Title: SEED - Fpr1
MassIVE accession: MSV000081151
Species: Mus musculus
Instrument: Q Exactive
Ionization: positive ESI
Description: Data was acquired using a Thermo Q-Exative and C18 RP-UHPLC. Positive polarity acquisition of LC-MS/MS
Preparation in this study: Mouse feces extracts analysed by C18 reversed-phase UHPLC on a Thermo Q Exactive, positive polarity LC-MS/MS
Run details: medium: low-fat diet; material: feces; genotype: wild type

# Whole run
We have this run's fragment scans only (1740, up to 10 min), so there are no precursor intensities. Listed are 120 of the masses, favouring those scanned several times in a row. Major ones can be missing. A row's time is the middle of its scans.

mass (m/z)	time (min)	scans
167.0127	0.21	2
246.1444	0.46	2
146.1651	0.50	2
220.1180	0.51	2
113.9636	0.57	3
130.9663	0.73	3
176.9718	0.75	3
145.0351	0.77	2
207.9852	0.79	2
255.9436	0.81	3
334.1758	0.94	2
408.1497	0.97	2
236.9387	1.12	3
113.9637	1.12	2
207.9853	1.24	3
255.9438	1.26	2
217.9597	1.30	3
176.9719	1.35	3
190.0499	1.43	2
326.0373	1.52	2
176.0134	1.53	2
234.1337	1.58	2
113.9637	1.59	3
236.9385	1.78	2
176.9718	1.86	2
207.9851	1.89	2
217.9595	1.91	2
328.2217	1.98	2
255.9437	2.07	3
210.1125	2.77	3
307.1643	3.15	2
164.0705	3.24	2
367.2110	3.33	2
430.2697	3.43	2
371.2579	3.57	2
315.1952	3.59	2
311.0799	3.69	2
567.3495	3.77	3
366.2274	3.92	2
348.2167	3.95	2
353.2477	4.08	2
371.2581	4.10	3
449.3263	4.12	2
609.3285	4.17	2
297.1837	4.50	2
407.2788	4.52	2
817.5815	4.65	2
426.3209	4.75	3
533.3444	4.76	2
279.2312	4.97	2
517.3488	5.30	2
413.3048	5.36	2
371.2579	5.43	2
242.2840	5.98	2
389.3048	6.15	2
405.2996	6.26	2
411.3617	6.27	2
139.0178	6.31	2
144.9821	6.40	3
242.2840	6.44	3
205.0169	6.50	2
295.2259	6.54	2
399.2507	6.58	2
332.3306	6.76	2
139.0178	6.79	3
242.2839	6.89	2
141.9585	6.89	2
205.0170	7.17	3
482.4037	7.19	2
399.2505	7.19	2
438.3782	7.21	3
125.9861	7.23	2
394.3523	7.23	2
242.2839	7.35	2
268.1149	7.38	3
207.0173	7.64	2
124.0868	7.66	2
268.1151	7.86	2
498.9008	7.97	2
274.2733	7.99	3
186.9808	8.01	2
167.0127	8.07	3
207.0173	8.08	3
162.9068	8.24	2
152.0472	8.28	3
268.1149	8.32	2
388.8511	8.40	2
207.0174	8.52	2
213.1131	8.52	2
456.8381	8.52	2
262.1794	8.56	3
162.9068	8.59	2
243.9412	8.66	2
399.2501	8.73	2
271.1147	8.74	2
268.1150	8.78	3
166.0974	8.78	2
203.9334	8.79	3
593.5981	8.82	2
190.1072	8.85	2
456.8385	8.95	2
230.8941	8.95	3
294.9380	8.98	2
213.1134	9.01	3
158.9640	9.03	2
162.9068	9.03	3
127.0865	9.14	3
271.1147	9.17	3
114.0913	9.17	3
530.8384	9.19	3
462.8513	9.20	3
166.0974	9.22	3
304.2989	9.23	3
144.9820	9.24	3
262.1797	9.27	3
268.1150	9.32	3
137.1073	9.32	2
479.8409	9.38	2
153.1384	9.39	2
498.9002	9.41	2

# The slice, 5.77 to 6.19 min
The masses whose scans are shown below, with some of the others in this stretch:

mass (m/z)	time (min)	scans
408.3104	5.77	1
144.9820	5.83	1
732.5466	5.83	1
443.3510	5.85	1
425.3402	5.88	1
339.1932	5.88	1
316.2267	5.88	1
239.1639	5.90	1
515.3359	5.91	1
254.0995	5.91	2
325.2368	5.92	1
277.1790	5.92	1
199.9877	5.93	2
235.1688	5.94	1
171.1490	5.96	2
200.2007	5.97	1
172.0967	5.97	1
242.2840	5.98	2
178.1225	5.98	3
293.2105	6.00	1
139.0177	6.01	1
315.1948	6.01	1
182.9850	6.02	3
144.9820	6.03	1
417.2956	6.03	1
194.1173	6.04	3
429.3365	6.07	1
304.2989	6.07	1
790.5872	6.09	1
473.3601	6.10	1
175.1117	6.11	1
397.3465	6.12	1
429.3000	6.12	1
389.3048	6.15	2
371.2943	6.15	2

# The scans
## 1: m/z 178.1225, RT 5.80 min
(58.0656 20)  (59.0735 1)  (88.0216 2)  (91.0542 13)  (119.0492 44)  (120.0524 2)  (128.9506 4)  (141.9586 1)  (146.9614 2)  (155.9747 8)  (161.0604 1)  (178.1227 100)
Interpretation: Composition C11H16NO+; not identified further.
Ranked candidates for C11H16NO [M]+: (3-formylphenyl)methyl-trimethylazanium, C[N+](C)(C)Cc1cccc(C=O)c1 0.34; (2-formylphenyl)methyl-trimethylazanium, C[N+](C)(C)Cc1ccccc1C=O 0.27; trimethyl(phenacyl)azanium, C[N+](C)(C)CC(=O)c1ccccc1 0.16; (4-formylphenyl)methyl-trimethylazanium, C[N+](C)(C)Cc1ccc(C=O)cc1 0.04; other 0.19
Peak formulas, by exact mass: 58.0656 C3H8N+ loss of C8H8O; 91.0542 C7H7+ loss of C4H9NO; 119.0492 C8H7O+ loss of C3H9N; 178.1227 C11H16NO+ (precursor)

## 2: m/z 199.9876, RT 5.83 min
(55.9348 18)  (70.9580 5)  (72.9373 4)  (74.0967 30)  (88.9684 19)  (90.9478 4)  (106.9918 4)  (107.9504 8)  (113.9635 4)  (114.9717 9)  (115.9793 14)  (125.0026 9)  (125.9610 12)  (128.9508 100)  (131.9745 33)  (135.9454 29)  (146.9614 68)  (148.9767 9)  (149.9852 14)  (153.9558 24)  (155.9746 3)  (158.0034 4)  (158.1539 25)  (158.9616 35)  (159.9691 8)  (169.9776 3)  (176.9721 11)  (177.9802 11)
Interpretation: Likely inorganic or metal-containing ion.

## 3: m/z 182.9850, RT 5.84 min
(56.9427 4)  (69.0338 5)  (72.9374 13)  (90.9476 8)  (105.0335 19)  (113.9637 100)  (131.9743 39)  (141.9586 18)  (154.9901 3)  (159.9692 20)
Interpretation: Likely inorganic or metal-containing ion.

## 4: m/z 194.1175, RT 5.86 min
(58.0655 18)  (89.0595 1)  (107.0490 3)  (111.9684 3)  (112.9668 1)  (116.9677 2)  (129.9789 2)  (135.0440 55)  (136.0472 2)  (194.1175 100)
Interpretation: [M]+ of C11H16NO2; best candidate, uncertain: (4-carboxyphenyl)methyl-trimethylazanium, C[N+](C)(C)Cc1ccc(C(=O)O)cc1.
Ranked candidates for C11H16NO2 [M]+: (4-carboxyphenyl)methyl-trimethylazanium, C[N+](C)(C)Cc1ccc(C(=O)O)cc1 0.58; (3-carboxyphenyl)methyl-trimethylazanium, C[N+](C)(C)Cc1cccc(C(=O)O)c1 0.06; other 0.36
Peak formulas, by exact mass: 58.0655 C3H8N+ loss of C8H8O2; 107.0490 C7H7O+ loss of C4H9NO; 135.0440 C8H7O2+ loss of C3H9N; 194.1175 C11H16NO2+ (precursor)

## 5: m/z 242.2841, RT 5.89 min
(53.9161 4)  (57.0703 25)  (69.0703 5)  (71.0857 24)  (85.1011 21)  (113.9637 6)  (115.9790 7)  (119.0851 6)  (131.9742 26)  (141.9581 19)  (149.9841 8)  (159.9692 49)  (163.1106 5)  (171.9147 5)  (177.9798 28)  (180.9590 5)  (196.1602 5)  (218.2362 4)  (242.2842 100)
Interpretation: Composition C16H36N+; not identified further.

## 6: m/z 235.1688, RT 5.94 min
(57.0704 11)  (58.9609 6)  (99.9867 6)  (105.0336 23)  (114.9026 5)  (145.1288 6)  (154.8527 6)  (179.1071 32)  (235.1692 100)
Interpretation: [M+H]+ of C15H22O2; a weak lead is 3,5-Ditert-butyl-4-hydroxybenzaldehyde, CC(C)(C)c1cc(C=O)cc(C(C)(C)C)c1O or something close to it.
Ranked candidates for C15H22O2 [M+H]+: 3,5-Ditert-butyl-4-hydroxybenzaldehyde, CC(C)(C)c1cc(C=O)cc(C(C)(C)C)c1O 0.49; CC(C)(C)Oc1ccccc1C(=O)C(C)(C)C 0.04; butyl 3-tert-butylbenzoate, CCCCOC(=O)c1cccc(C(C)(C)C)c1 0.03; other 0.44
Peak formulas, by exact mass: 57.0704 C4H9+ loss of C11H14O2; 105.0336 C7H5O+ loss of C8H18O; 179.1071 C11H15O2+ loss of C4H8; 235.1692 C15H23O2+ (precursor)

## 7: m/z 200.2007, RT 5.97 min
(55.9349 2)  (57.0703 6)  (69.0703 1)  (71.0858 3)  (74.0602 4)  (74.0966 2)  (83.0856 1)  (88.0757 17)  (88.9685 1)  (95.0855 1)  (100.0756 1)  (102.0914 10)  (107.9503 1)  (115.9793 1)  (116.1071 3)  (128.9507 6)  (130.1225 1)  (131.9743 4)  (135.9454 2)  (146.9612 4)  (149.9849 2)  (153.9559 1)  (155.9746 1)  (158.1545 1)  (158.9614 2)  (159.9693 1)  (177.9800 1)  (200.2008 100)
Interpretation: [M+H]+ of C12H25NO; a weak lead is Dodecanamide, CCCCCCCCCCCC(N)=O or something close to it.
Peak formulas, by exact mass: 57.0703 C4H9+ loss of C8H17NO; 69.0703 C5H9+ loss of C7H17NO; 71.0858 C5H11+ loss of C7H15NO; 74.0602 C3H8NO+ loss of C9H18; 74.0966 C4H12N+ loss of C8H14O; 83.0856 C6H11+ loss of C6H15NO; 88.0757 C4H10NO+ loss of C8H16; 95.0855 C7H11+; 100.0756 C5H10NO+ loss of C7H16; 102.0914 C5H12NO+ loss of C7H14; 116.1071 C6H14NO+ loss of C6H12; 130.1225 C7H16NO+ loss of C5H10; 158.1545 C9H20NO+ loss of C3H6; 200.2008 C12H26NO+ (precursor)

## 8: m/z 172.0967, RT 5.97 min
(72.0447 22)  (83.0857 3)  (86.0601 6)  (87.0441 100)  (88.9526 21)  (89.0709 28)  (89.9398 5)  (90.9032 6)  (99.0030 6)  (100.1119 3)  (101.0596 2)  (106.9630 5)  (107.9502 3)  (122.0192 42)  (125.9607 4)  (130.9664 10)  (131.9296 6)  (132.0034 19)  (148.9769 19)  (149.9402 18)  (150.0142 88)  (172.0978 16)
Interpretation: Tentative composition C8H14NO3+. Much of the strong signal is not assigned to this ion.

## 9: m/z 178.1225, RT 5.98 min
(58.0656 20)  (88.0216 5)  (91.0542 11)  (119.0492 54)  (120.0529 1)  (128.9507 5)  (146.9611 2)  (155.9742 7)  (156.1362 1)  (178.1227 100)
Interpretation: Composition C11H16NO+; not identified further.
Ranked candidates for C11H16NO [M]+: (3-formylphenyl)methyl-trimethylazanium, C[N+](C)(C)Cc1cccc(C=O)c1 0.34; (2-formylphenyl)methyl-trimethylazanium, C[N+](C)(C)Cc1ccccc1C=O 0.27; trimethyl(phenacyl)azanium, C[N+](C)(C)CC(=O)c1ccccc1 0.16; (4-formylphenyl)methyl-trimethylazanium, C[N+](C)(C)Cc1ccc(C=O)cc1 0.04; other 0.19
Peak formulas, by exact mass: 58.0656 C3H8N+ loss of C8H8O; 91.0542 C7H7+ loss of C4H9NO; 119.0492 C8H7O+ loss of C3H9N; 178.1227 C11H16NO+ (precursor)

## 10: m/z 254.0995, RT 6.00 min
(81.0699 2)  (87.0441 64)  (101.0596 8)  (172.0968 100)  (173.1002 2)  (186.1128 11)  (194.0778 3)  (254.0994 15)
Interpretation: [M+Na]+ of C10H17NO5; best candidate, uncertain: 2-[acetyl(2-acetyloxyethyl)amino]ethyl acetate, CC(=O)OCCN(CCOC(C)=O)C(C)=O.
Ranked candidates for C10H17NO5 [M+Na]+: 2-[acetyl(2-acetyloxyethyl)amino]ethyl acetate, CC(=O)OCCN(CCOC(C)=O)C(C)=O 0.65; other 0.35
Peak formulas, by exact mass: 87.0441 C4H7O2+ loss of C6H10NNaO3; 101.0596 C5H9O2+ loss of C5H8NNaO3; 172.0968 C8H14NO3+ loss of C2H3NaO2; 186.1128 C9H16NO3+ loss of CHNaO2; 254.0994 C10H17NNaO5+ (precursor)

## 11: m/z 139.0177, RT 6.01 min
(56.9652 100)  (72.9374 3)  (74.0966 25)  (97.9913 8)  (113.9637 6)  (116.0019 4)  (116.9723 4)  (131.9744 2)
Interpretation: Likely inorganic or metal-containing ion.

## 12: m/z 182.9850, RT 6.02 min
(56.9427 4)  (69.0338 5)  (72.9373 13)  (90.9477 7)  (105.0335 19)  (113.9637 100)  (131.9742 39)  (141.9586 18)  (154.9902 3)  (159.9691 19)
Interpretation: Likely inorganic or metal-containing ion.

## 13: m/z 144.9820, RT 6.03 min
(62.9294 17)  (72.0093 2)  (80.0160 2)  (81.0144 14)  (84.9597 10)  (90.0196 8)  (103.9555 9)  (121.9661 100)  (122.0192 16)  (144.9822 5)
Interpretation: Likely inorganic or metal-containing ion. This scan alone may not settle the call.

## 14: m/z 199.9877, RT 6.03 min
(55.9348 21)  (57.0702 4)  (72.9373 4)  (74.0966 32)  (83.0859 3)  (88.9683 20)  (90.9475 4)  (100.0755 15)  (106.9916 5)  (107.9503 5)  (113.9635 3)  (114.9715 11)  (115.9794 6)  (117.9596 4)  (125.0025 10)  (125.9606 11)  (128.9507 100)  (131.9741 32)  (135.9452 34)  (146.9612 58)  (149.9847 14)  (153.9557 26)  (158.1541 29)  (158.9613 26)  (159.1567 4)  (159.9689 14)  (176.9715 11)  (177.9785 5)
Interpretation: Likely inorganic or metal-containing ion.

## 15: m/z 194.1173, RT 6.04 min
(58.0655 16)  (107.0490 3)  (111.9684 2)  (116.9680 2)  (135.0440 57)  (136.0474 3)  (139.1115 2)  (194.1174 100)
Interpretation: [M]+ of C11H16NO2; best candidate, uncertain: (4-carboxyphenyl)methyl-trimethylazanium, C[N+](C)(C)Cc1ccc(C(=O)O)cc1.
Ranked candidates for C11H16NO2 [M]+: (4-carboxyphenyl)methyl-trimethylazanium, C[N+](C)(C)Cc1ccc(C(=O)O)cc1 0.58; (3-carboxyphenyl)methyl-trimethylazanium, C[N+](C)(C)Cc1cccc(C(=O)O)c1 0.06; other 0.36
Peak formulas, by exact mass: 58.0655 C3H8N+ loss of C8H8O2; 107.0490 C7H7O+ loss of C4H9NO; 135.0440 C8H7O2+ loss of C3H9N; 194.1174 C11H16NO2+ (precursor)

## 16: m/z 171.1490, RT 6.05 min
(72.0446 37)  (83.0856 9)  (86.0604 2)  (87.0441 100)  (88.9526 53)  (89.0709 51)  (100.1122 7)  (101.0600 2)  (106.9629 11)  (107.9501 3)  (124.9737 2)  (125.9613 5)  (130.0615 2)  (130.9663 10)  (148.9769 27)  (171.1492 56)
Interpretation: Ion C9H19N2O+, likely [M+H]+ of C9H18N2O; structure open. Much of the strong signal is not assigned to this ion.

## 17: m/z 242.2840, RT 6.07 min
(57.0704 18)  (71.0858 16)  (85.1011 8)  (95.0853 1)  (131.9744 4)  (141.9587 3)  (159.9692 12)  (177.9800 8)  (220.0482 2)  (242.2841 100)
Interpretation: Composition C16H36N+; not identified further.
Peak formulas, by exact mass: 57.0704 C4H9+ loss of C12H27N; 71.0858 C5H11+ loss of C11H25N; 85.1011 C6H13+ loss of C10H23N; 242.2841 C16H36N+ (precursor)

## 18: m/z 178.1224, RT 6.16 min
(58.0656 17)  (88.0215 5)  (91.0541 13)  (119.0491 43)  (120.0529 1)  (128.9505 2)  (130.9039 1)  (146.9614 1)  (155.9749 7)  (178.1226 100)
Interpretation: Composition C11H16NO+; not identified further.
Ranked candidates for C11H16NO [M]+: (3-formylphenyl)methyl-trimethylazanium, C[N+](C)(C)Cc1cccc(C=O)c1 0.34; (2-formylphenyl)methyl-trimethylazanium, C[N+](C)(C)Cc1ccccc1C=O 0.27; trimethyl(phenacyl)azanium, C[N+](C)(C)CC(=O)c1ccccc1 0.16; (4-formylphenyl)methyl-trimethylazanium, C[N+](C)(C)Cc1ccc(C=O)cc1 0.04; other 0.19
Peak formulas, by exact mass: 58.0656 C3H8N+ loss of C8H8O; 91.0541 C7H7+ loss of C4H9NO; 119.0491 C8H7O+ loss of C3H9N; 178.1226 C11H16NO+ (precursor)

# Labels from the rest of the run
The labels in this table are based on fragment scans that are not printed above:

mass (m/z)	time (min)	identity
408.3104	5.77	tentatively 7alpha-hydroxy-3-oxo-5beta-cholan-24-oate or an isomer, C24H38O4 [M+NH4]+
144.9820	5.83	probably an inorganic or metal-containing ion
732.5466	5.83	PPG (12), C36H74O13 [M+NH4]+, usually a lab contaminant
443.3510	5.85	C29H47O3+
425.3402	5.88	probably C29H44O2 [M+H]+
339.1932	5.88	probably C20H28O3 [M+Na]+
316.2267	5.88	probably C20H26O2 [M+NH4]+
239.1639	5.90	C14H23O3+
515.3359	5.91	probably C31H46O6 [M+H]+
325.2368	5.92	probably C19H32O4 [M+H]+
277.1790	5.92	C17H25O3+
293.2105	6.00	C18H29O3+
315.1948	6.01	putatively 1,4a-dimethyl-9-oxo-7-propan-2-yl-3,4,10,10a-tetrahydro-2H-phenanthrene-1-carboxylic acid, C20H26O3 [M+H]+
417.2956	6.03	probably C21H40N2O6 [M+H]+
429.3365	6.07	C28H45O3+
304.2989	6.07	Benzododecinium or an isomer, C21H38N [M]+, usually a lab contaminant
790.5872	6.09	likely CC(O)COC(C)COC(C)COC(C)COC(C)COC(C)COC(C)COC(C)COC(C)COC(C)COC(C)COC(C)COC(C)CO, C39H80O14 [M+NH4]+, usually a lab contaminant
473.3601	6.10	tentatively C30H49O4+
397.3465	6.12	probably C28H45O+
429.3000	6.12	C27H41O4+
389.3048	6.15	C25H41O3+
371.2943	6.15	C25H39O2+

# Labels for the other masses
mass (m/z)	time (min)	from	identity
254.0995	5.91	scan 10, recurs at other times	tentatively 2-[acetyl(2-acetyloxyethyl)amino]ethyl acetate, C10H17NO5 [M+Na]+, usually a lab contaminant (perhaps background, or a peak's tail)
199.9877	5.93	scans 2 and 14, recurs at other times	probably an inorganic or metal-containing ion (perhaps background, or a peak's tail)
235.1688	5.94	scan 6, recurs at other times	tentatively 3,5-Ditert-butyl-4-hydroxybenzaldehyde or an isomer, C15H22O2 [M+H]+, usually a lab contaminant (perhaps background, or a peak's tail)
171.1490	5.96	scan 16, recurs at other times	probably C9H18N2O [M+H]+ (the spectrum may be mixed) (perhaps background, or a peak's tail)
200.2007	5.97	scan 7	tentatively Dodecanamide or an isomer, C12H25NO [M+H]+, usually a lab contaminant
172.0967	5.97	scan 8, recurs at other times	tentatively C8H14NO3+ (the spectrum may be mixed) (perhaps background, or a peak's tail)
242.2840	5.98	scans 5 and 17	probably C16H36N+
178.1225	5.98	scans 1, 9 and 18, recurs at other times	C11H16NO+ (perhaps background, or a peak's tail)
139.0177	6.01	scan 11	probably an inorganic or metal-containing ion
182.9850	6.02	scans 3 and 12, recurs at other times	probably an inorganic or metal-containing ion (perhaps background, or a peak's tail)
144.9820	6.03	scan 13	probably an inorganic or metal-containing ion
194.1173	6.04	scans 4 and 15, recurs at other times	tentatively (4-carboxyphenyl)methyl-trimethylazanium, C11H16NO2 [M]+, usually a lab contaminant (perhaps background, or a peak's tail)
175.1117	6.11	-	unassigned